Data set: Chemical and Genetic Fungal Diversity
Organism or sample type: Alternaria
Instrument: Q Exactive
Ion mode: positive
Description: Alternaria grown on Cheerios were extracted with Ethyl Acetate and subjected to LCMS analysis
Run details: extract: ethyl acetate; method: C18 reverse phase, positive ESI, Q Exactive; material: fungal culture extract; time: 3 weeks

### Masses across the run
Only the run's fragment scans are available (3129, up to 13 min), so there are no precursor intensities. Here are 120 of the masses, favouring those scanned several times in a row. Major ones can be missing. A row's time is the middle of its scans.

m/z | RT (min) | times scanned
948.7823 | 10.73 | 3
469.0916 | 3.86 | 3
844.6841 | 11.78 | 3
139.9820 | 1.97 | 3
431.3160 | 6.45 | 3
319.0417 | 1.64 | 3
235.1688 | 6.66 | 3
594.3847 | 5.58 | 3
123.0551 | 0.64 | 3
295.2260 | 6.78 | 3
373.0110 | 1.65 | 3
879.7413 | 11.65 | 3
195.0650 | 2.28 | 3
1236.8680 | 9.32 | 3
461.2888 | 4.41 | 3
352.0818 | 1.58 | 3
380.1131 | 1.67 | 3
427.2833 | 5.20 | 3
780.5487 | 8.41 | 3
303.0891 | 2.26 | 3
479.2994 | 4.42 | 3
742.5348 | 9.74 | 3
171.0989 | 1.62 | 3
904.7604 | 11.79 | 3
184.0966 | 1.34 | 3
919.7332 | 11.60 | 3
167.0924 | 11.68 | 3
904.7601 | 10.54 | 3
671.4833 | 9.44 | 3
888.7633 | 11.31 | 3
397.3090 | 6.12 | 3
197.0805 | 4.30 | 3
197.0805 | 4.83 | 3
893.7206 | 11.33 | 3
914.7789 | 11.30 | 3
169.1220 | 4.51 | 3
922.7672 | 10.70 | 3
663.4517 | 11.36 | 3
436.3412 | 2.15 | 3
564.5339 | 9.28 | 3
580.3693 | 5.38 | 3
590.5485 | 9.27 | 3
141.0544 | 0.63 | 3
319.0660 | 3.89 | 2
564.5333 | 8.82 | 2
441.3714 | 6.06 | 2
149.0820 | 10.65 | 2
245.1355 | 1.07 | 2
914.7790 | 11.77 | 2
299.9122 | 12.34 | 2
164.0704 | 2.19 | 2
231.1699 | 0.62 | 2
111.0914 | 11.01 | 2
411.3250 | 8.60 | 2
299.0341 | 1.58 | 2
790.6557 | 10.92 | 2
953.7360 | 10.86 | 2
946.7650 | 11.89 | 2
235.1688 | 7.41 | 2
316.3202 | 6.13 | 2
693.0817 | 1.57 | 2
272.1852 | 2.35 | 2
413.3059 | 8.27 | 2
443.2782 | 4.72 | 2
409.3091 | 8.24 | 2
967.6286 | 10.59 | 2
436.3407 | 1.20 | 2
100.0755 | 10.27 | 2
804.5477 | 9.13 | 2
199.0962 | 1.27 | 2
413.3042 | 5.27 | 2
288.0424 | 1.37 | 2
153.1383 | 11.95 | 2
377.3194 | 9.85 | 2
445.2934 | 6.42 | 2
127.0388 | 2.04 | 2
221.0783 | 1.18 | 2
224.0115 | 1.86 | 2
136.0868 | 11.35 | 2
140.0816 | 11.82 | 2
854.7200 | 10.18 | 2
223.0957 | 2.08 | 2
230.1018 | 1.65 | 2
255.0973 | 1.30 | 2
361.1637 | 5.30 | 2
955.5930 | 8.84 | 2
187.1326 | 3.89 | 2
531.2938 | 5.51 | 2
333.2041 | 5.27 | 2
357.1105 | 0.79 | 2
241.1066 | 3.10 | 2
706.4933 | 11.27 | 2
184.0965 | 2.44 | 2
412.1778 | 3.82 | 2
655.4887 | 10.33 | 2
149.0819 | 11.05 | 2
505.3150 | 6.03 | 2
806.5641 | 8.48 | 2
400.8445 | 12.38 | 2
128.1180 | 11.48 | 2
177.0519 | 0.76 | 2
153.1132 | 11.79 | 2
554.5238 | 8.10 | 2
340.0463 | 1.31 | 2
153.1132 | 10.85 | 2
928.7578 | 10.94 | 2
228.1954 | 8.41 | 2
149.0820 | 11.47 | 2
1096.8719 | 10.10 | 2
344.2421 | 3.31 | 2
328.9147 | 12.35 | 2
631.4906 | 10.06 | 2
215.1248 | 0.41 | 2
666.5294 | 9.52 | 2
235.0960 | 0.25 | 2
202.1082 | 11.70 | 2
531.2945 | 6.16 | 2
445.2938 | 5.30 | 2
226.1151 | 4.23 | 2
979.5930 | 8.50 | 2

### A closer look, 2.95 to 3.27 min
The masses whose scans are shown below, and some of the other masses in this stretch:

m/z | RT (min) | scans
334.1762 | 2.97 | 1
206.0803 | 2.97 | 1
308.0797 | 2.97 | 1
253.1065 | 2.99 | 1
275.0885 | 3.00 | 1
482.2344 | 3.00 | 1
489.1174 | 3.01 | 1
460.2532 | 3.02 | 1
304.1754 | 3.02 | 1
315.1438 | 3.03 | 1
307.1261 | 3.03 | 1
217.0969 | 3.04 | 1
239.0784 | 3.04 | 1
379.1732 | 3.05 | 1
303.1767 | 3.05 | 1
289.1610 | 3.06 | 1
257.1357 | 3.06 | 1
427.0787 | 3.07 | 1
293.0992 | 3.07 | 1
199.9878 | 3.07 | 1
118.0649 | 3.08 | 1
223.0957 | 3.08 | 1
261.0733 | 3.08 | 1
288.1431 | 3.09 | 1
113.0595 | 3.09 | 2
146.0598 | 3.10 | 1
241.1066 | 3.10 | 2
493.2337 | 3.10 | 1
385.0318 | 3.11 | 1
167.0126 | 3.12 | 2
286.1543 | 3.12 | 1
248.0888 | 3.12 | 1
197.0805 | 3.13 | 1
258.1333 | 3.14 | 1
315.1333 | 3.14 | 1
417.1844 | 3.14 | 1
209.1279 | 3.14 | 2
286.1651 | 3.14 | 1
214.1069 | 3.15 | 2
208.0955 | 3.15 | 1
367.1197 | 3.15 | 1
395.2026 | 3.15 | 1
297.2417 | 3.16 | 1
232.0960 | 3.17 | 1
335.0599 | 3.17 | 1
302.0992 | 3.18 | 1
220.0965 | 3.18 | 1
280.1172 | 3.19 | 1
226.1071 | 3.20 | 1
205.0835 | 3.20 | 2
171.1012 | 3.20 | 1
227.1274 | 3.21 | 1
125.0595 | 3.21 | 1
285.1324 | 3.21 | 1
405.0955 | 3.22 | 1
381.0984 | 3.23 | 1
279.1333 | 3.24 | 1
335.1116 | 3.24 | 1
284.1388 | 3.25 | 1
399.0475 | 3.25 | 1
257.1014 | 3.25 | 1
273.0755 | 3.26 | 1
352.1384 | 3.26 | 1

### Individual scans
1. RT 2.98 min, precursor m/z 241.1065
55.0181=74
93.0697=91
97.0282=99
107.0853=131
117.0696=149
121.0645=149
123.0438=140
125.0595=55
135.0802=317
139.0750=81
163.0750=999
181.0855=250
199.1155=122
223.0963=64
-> Likely formula C12H16O5 ([M+H]+, ion C12H17O5+).
Peak assignments: m/z 55.0181 C3H3O+; m/z 93.0697 C7H9+; m/z 97.0282 C5H5O2+; m/z 107.0853 C8H11+; m/z 117.0696 C9H9+; m/z 121.0645 C8H9O+; m/z 123.0438 C7H7O2+; m/z 125.0595 C7H9O2+; m/z 135.0802 C9H11O+; m/z 139.0750 C8H11O2+; m/z 163.0750 C10H11O2+ (C2H6O3 lost); m/z 181.0855 C10H13O3+ (C2H4O2 lost); m/z 223.0963 C12H15O4+ (H2O lost)

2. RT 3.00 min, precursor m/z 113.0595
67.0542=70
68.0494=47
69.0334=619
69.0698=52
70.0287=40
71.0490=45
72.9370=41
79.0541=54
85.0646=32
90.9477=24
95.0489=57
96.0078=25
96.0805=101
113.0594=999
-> Ion formula C6H9O2+; adduct and structure open. May be an in-source fragment.
Peak assignments: m/z 67.0542 C5H7+ (CH2O2 lost); m/z 69.0334 C4H5O+ (C2H4O lost); m/z 69.0698 C5H9+ (CO2 lost); m/z 71.0490 C4H7O+ (C2H2O lost); m/z 85.0646 C5H9O+ (CO lost); m/z 95.0489 C6H7O+ (H2O lost); m/z 113.0594 C6H9O2+ precursor

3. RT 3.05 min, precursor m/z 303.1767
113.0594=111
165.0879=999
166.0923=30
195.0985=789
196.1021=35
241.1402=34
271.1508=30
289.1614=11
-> Ion formula C11H23N6O4+; adduct and structure open.
Peak assignments: m/z 113.0594 C6H9O2+; m/z 165.0879 C6H9N6+

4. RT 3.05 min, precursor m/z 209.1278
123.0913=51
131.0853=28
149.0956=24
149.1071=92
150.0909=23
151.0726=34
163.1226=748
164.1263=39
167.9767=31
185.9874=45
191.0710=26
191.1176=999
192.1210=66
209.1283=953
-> Ion formula C11H17N2O2+; adduct and structure open.
Peak assignments: m/z 123.0913 C7H11N2+ (C4H6O2 lost); m/z 149.1071 C9H13N2+ (C2H4O2 lost); m/z 163.1226 C10H15N2+ (CH2O2 lost); m/z 191.1176 C11H15N2O+ (H2O lost); m/z 209.1283 C11H17N2O2+ precursor

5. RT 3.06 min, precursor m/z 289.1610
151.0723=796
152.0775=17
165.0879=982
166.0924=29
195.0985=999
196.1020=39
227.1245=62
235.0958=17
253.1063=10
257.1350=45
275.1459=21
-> [M+H]+ of C10H20N6O4; best candidate, uncertain: COCN(CO)c1nc(N)nc(N(COC)COC)n1. Likely class: Organooxygen compounds.
Chance of each structure for C10H20N6O4 [M+H]+: COCN(CO)c1nc(N)nc(N(COC)COC)n1 (0.50); COCNc1nc(NCOC)nc(N(CO)COC)n1 (0.13); none of these (0.37)
Peak assignments: m/z 195.0985 C7H11N6O+; m/z 227.1245 C8H15N6O2+ (C2H6O2 lost); m/z 257.1350 C9H17N6O3+ (CH4O lost)

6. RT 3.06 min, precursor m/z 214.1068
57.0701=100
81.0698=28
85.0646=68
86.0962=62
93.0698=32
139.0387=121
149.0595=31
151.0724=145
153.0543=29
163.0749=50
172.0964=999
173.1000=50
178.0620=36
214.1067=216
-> Ion formula C10H16NO4+; adduct and structure open.
Peak assignments: m/z 57.0701 C4H9+; m/z 85.0646 C5H9O+; m/z 86.0962 C5H12N+; m/z 139.0387 C7H7O3+ (C3H9NO lost); m/z 172.0964 C8H14NO3+ (C2H2O lost); m/z 214.1067 C10H16NO4+ precursor

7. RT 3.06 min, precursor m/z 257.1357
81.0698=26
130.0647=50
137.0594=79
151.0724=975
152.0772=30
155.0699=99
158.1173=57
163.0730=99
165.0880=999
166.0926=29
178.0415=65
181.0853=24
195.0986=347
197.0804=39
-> Ion formula probably C9H17N6O3+.
Chance of each structure for C9H16N6O3 [M+H]+: COCNc1nc(NCC=O)nc(NCOC)n1 (0.11); N-[4,6-bis(methoxymethylamino)-1,3,5-triazin-2-yl]acetamide, COCNc1nc(NCOC)nc(NC(C)=O)n1 (0.05); none of these (0.84)
Peak assignments: m/z 163.0730 C6H7N6+; m/z 165.0880 C6H9N6+ (C3H8O3 lost); m/z 195.0986 C7H11N6O+ (C2H6O2 lost)

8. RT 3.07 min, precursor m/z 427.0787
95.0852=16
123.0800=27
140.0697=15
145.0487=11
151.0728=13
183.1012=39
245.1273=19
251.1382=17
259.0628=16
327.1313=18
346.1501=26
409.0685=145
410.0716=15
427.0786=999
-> Candidate ion formulas, none certain: C17H19N2O9S+ 0.26. Mass differences fit H2O to 409.0685. Small ions: 123.0800 C8H11O+, 95.0852 C7H11+.

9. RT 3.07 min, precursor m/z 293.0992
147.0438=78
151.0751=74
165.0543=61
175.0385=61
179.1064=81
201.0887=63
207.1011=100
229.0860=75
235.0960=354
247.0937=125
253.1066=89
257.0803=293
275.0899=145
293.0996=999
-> Ion formula probably C13H18NaO6+.
Peak assignments: m/z 147.0438 C9H7O2+; m/z 151.0751 C9H11O2+; m/z 165.0543 C9H9O3+; m/z 175.0385 C10H7O3+; m/z 179.1064 C11H15O2+; m/z 201.0887 C11H14NaO2+ (C2H4O4 lost); m/z 207.1011 C12H15O3+ (CH3NaO3 lost); m/z 235.0960 C13H15O4+; m/z 247.0937 C12H16NaO4+ (CH2O2 lost); m/z 253.1066 C13H17O5+ (HNaO lost); m/z 293.0996 C13H18NaO6+ precursor

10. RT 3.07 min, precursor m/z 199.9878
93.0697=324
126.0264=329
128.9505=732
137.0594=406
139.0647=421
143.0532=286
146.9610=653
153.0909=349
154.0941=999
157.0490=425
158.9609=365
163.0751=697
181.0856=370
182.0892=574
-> Reads as iron adduct ion (FeC5H8N2O3+). A better scan would help confirm this.

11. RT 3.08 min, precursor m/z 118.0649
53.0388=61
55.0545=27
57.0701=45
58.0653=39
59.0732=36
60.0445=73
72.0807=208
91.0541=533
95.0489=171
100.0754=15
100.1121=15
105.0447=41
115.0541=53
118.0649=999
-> Ion formula C8H8N+; adduct and structure open.
Peak assignments: m/z 53.0388 C4H5+ (C4H3N lost); m/z 91.0541 C7H7+ (HCN lost); m/z 118.0649 C8H8N+ precursor

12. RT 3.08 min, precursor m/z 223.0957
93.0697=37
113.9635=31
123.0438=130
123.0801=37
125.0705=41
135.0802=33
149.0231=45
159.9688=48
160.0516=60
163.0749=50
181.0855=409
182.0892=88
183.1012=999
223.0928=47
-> Comes out with scan 1, and together they fit one molecule, C12H16O5, as [M+H]+ there and [M+H-H2O]+ here. The ion is then C12H15O4+.
Peak assignments: m/z 123.0438 C7H7O2+; m/z 149.0231 C8H5O3+ (C4H10O lost); m/z 163.0749 C10H11O2+ (C2H4O2 lost); m/z 181.0855 C10H13O3+ (C2H2O lost)

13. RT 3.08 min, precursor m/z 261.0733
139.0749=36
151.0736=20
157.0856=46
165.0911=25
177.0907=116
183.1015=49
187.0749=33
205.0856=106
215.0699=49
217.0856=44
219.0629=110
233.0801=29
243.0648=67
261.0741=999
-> Candidate ion formulas, none certain: C12H14NaO5+ 0.17. Mass differences fit C2H2O to 219.0629. Small ions: 165.0911 C10H13O2+, 157.0856 C8H13O3+.

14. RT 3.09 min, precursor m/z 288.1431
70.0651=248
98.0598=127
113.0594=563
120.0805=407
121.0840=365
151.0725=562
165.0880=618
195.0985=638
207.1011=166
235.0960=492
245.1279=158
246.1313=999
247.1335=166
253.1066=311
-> Ion formula C13H22NO6+; adduct and structure open.

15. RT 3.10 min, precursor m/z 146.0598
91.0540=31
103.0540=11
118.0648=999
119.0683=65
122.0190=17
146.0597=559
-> Ion formula C9H8NO+; adduct and structure open.
Peak assignments: m/z 118.0648 C8H8N+ (CO lost); m/z 146.0597 C9H8NO+ precursor

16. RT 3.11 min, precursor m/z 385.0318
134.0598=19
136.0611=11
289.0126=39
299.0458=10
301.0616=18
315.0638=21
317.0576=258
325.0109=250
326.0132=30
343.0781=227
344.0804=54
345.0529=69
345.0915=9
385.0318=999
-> Ion formula probably C14H16Cl2N2NaO5+. This ion alone may not settle the call.

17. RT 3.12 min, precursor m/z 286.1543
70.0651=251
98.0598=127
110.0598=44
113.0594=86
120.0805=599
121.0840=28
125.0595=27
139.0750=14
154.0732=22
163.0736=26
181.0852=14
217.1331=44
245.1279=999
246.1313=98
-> Ion formula probably C16H20N3O2+.
Peak assignments: m/z 70.0651 C4H8N+; m/z 98.0598 C5H8NO+; m/z 110.0598 C6H8NO+; m/z 113.0594 C6H9O2+; m/z 120.0805 C8H10N+; m/z 217.1331 C13H17N2O+ (C3H3NO lost); m/z 245.1279 C14H17N2O2+ (C2H3N lost)

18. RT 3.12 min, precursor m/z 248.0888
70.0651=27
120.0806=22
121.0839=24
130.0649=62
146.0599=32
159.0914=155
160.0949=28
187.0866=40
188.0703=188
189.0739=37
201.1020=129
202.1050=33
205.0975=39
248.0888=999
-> Ion formula probably C11H15NNaO4+. A better scan would help confirm this.

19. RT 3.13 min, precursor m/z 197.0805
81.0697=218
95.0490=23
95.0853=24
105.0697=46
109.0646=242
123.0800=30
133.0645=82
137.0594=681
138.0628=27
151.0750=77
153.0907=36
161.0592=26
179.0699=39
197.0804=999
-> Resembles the [M+H]+ spectrum of Terrein (CCCC1CC(=O)C(=O)C1=O, m/z 155.0703); the precursor differs by +C2H2O. So [M+H]+ of C10H12O4. Most simply an acetyl group added, position undetermined. The link is tentative.
Peak assignments: m/z 81.0697 C6H9+; m/z 95.0490 C6H7O+; m/z 109.0646 C7H9O+ (C3H4O3 lost); m/z 123.0800 C8H11O+ (C2H2O3 lost); m/z 133.0645 C9H9O+ (CH2O2 + H2O lost); m/z 137.0594 C8H9O2+ (C2H4O2 lost); m/z 151.0750 C9H11O2+ (CH2O2 lost); m/z 161.0592 C10H9O2+ (2 H2O lost); m/z 179.0699 C10H11O3+ (H2O lost); m/z 197.0804 C10H13O4+ precursor

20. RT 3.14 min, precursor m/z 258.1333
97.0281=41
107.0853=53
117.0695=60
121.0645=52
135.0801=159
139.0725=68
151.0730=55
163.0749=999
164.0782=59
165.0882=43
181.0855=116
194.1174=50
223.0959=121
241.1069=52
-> Elutes with scan 1, and the two masses fit one molecule, C12H16O5, as [M+H]+ there and [M+NH4]+ here. That would make the ion C12H20NO5+.
Peak assignments: m/z 97.0281 C5H5O2+; m/z 107.0853 C8H11+; m/z 117.0695 C9H9+; m/z 121.0645 C8H9O+; m/z 135.0801 C9H11O+; m/z 163.0749 C10H11O2+; m/z 181.0855 C10H13O3+ (C2H7NO2 lost); m/z 194.1174 C11H16NO2+ (CH2O2 + H2O lost); m/z 223.0959 C12H15O4+ (H2O + NH3 lost); m/z 241.1069 C12H17O5+ (NH3 lost)

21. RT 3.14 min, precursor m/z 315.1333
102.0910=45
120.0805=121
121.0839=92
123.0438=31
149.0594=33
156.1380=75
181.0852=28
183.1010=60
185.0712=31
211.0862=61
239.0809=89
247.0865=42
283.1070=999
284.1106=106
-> Ion formula probably C17H19N2O4+.
Peak assignments: m/z 102.0910 C5H12NO+; m/z 120.0805 C8H10N+; m/z 183.1010 C10H15O3+; m/z 211.0862 C13H11N2O+; m/z 239.0809 C14H11N2O2+ (C3H8O2 lost); m/z 247.0865 C16H11N2O+; m/z 283.1070 C16H15N2O3+ (CH4O lost)

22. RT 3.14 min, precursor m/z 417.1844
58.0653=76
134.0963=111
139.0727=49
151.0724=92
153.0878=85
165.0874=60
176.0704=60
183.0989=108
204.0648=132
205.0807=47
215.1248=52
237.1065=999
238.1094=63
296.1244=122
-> Small ions: 134.0963 C9H12N+, 58.0653 C3H8N+.

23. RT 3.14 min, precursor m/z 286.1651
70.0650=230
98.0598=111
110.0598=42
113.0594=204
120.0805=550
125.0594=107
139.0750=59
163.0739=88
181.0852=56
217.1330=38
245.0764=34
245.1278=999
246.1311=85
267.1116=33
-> Ion formula probably C14H24NO5+. A better scan would help confirm this.
Peak assignments: m/z 70.0650 C4H8N+; m/z 98.0598 C5H8NO+; m/z 110.0598 C6H8NO+; m/z 113.0594 C6H9O2+; m/z 120.0805 C8H10N+; m/z 125.0594 C7H9O2+; m/z 139.0750 C8H11O2+; m/z 181.0852 C10H13O3+

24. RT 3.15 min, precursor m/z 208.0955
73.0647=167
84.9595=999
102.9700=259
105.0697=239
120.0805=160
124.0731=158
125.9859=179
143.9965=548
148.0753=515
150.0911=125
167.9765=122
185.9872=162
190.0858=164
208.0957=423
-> Ion formula probably C11H14NO3+. A better scan would help confirm this. Some main peaks are unassigned, so the spectrum may be mixed.

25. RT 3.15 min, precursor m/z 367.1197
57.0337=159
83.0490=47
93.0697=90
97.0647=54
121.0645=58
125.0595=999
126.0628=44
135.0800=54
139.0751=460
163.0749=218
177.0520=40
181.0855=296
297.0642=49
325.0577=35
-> Candidate ion formulas, none certain: C12H24NaO11+ 0.29. Small ions: 135.0800 C9H11O+, 125.0595 C7H9O2+, 121.0645 C8H9O+, 97.0647 C6H9O+, 93.0697 C7H9+, 57.0337 C3H5O+.

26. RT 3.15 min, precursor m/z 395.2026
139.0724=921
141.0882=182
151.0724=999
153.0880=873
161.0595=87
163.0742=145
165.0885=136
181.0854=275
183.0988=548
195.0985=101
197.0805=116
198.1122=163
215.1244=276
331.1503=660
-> Candidate ion formulas, none certain: C19H32NaO7+ 0.15.

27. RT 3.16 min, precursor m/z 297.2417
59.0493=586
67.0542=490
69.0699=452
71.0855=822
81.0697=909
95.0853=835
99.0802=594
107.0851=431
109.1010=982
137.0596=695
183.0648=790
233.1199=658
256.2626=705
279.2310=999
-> Ion formula C18H33O3+; adduct and structure open.
Peak assignments: m/z 59.0493 C3H7O+; m/z 67.0542 C5H7+; m/z 69.0699 C5H9+; m/z 71.0855 C5H11+; m/z 81.0697 C6H9+; m/z 95.0853 C7H11+; m/z 99.0802 C6H11O+; m/z 107.0851 C8H11+; m/z 109.1010 C8H13+; m/z 137.0596 C8H9O2+; m/z 279.2310 C18H31O2+ (H2O lost)

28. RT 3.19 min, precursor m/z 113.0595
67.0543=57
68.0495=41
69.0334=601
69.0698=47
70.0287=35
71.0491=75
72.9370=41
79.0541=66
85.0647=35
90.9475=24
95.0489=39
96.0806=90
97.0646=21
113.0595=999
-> Ion formula C6H9O2+; adduct and structure open.
Chance of each structure for C6H10O3 [M+H-H2O]+: (Hydroxyethyl)methacrylate, C=C(C)C(=O)OCCO (0.39); none of these (0.61)
Peak assignments: m/z 67.0543 C5H7+ (CH2O2 lost); m/z 69.0334 C4H5O+ (C2H4O lost); m/z 69.0698 C5H9+ (CO2 lost); m/z 71.0491 C4H7O+ (C2H2O lost); m/z 85.0647 C5H9O+ (CO lost); m/z 95.0489 C6H7O+ (H2O lost); m/z 113.0595 C6H9O2+ precursor

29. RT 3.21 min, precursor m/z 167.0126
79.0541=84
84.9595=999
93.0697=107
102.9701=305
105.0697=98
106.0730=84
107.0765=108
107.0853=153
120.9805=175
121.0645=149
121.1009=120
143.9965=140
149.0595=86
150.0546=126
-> Likely inorganic or metal-containing ion. A better scan would help confirm this.

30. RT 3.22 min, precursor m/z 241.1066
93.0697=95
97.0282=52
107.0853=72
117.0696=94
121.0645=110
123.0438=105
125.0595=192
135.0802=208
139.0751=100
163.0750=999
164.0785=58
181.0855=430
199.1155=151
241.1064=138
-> Likely formula C12H16O5 ([M+H]+, ion C12H17O5+).
Peak assignments: m/z 93.0697 C7H9+; m/z 97.0282 C5H5O2+; m/z 107.0853 C8H11+; m/z 117.0696 C9H9+; m/z 121.0645 C8H9O+; m/z 123.0438 C7H7O2+; m/z 125.0595 C7H9O2+; m/z 135.0802 C9H11O+; m/z 139.0751 C8H11O2+; m/z 163.0750 C10H11O2+ (C2H6O3 lost); m/z 181.0855 C10H13O3+ (C2H4O2 lost); m/z 241.1064 C12H17O5+ precursor

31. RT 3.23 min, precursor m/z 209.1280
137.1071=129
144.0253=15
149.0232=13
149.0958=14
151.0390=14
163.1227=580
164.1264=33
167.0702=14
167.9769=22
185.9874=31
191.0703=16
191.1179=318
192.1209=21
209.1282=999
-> Ion formula C11H17N2O2+; adduct and structure open.
Peak assignments: m/z 137.1071 C8H13N2+ (C3H4O2 lost); m/z 163.1227 C10H15N2+ (CH2O2 lost); m/z 191.1179 C11H15N2O+ (H2O lost); m/z 209.1282 C11H17N2O2+ precursor

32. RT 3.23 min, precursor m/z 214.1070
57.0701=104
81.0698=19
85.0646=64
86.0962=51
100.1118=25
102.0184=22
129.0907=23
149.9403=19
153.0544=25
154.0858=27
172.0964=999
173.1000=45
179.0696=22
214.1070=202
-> Ion formula C10H16NO4+; adduct and structure open.
Peak assignments: m/z 57.0701 C4H9+; m/z 85.0646 C5H9O+; m/z 86.0962 C5H12N+; m/z 172.0964 C8H14NO3+ (C2H2O lost); m/z 214.1070 C10H16NO4+ precursor

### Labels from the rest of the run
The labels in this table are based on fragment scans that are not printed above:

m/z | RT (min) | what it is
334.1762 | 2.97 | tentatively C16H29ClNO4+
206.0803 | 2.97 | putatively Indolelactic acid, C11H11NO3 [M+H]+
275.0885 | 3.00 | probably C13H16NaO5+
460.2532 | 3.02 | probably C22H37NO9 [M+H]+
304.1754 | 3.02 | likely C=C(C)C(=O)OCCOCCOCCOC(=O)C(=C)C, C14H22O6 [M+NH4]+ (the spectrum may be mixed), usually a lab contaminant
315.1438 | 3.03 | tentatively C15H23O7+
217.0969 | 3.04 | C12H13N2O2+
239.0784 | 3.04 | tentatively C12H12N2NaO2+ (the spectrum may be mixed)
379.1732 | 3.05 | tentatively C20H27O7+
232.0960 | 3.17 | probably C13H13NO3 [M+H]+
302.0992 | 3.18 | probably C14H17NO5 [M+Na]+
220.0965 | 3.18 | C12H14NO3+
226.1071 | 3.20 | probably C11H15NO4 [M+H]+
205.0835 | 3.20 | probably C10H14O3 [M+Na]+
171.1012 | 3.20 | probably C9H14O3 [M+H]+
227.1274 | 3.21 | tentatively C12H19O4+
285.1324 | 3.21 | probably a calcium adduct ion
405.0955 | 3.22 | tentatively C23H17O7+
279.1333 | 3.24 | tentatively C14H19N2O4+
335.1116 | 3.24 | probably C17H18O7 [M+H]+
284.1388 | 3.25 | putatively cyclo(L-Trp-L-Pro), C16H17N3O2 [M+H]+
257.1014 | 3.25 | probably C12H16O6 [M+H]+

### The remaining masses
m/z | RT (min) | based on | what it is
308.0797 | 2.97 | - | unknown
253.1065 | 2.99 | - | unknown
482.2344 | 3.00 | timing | probably [M+Na]+ of the molecule that gives 460.2532 (C22H37NO9)
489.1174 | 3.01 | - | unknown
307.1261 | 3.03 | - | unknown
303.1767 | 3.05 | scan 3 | C11H23N6O4+
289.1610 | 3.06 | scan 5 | tentatively COCN(CO)c1nc(N)nc(N(COC)COC)n1, C10H20N6O4 [M+H]+, usually a lab contaminant
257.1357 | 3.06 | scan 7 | tentatively C9H17N6O3+
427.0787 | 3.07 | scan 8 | unknown
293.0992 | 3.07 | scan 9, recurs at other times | tentatively C13H18NaO6+ (perhaps background, or a peak's tail)
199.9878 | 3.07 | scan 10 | probably an iron adduct ion
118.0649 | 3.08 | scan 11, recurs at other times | C8H8N+ (perhaps background, or a peak's tail)
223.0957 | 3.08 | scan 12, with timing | probably [M+H-H2O]+ of the molecule that gives 241.1066 (C12H16O5)
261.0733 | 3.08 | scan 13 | unknown
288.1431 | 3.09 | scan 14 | probably C13H22NO6+
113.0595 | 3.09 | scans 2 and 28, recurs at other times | C6H9O2+ (perhaps background, or a peak's tail)
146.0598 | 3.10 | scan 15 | C9H8NO+
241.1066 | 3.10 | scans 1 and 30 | probably C12H16O5 [M+H]+
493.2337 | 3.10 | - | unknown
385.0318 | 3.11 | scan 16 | tentatively C14H16Cl2N2NaO5+
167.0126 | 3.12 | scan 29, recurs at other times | probably an inorganic or metal-containing ion (perhaps background, or a peak's tail)
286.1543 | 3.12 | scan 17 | tentatively C16H20N3O2+
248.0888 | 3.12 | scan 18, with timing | probably [M+Na]+ of the molecule that gives 226.1071 (C11H15NO4)
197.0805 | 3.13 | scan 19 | probably C10H12O4 [M+H]+
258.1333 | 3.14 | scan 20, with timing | probably [M+NH4]+ of the molecule that gives 241.1066 (C12H16O5)
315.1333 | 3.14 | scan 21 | tentatively C17H19N2O4+
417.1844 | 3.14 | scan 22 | unknown
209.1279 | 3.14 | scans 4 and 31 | C11H17N2O2+
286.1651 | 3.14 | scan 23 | tentatively C14H24NO5+
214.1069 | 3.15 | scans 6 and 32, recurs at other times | C10H16NO4+ (perhaps background, or a peak's tail)
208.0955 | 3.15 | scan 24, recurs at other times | tentatively C11H14NO3+ (the spectrum may be mixed) (perhaps background, or a peak's tail)
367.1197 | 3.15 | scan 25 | unknown
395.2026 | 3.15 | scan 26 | unknown
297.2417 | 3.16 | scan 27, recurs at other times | C18H33O3+ (perhaps background, or a peak's tail)
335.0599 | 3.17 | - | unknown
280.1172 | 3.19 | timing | probably [M+H]+ of the molecule that gives 302.0992 (C14H17NO5)
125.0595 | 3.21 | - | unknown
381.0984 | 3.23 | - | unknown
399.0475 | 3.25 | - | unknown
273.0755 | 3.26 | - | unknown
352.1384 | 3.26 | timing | probably [M+NH4]+ of the molecule that gives 335.1116 (C17H18O7)

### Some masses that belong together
- At 3.02 min, 2 masses probably come from one molecule, C22H37NO9: 460.2532 [M+H]+ and 482.2344 [M+Na]+.
- At 3.10 min, 3 masses probably come from one molecule, C12H16O5: 241.1066 [M+H]+, 258.1333 [M+NH4]+ and 223.0957 [M+H-H2O]+.
- At 3.18 min, 2 masses probably come from one molecule, C14H17NO5: 302.0992 [M+Na]+ and 280.1172 [M+H]+.
- At 3.20 min, 2 masses probably come from one molecule, C11H15NO4: 226.1071 [M+H]+ and 248.0888 [M+Na]+.
- At 3.24 min, 2 masses probably come from one molecule, C17H18O7: 335.1116 [M+H]+ and 352.1384 [M+NH4]+.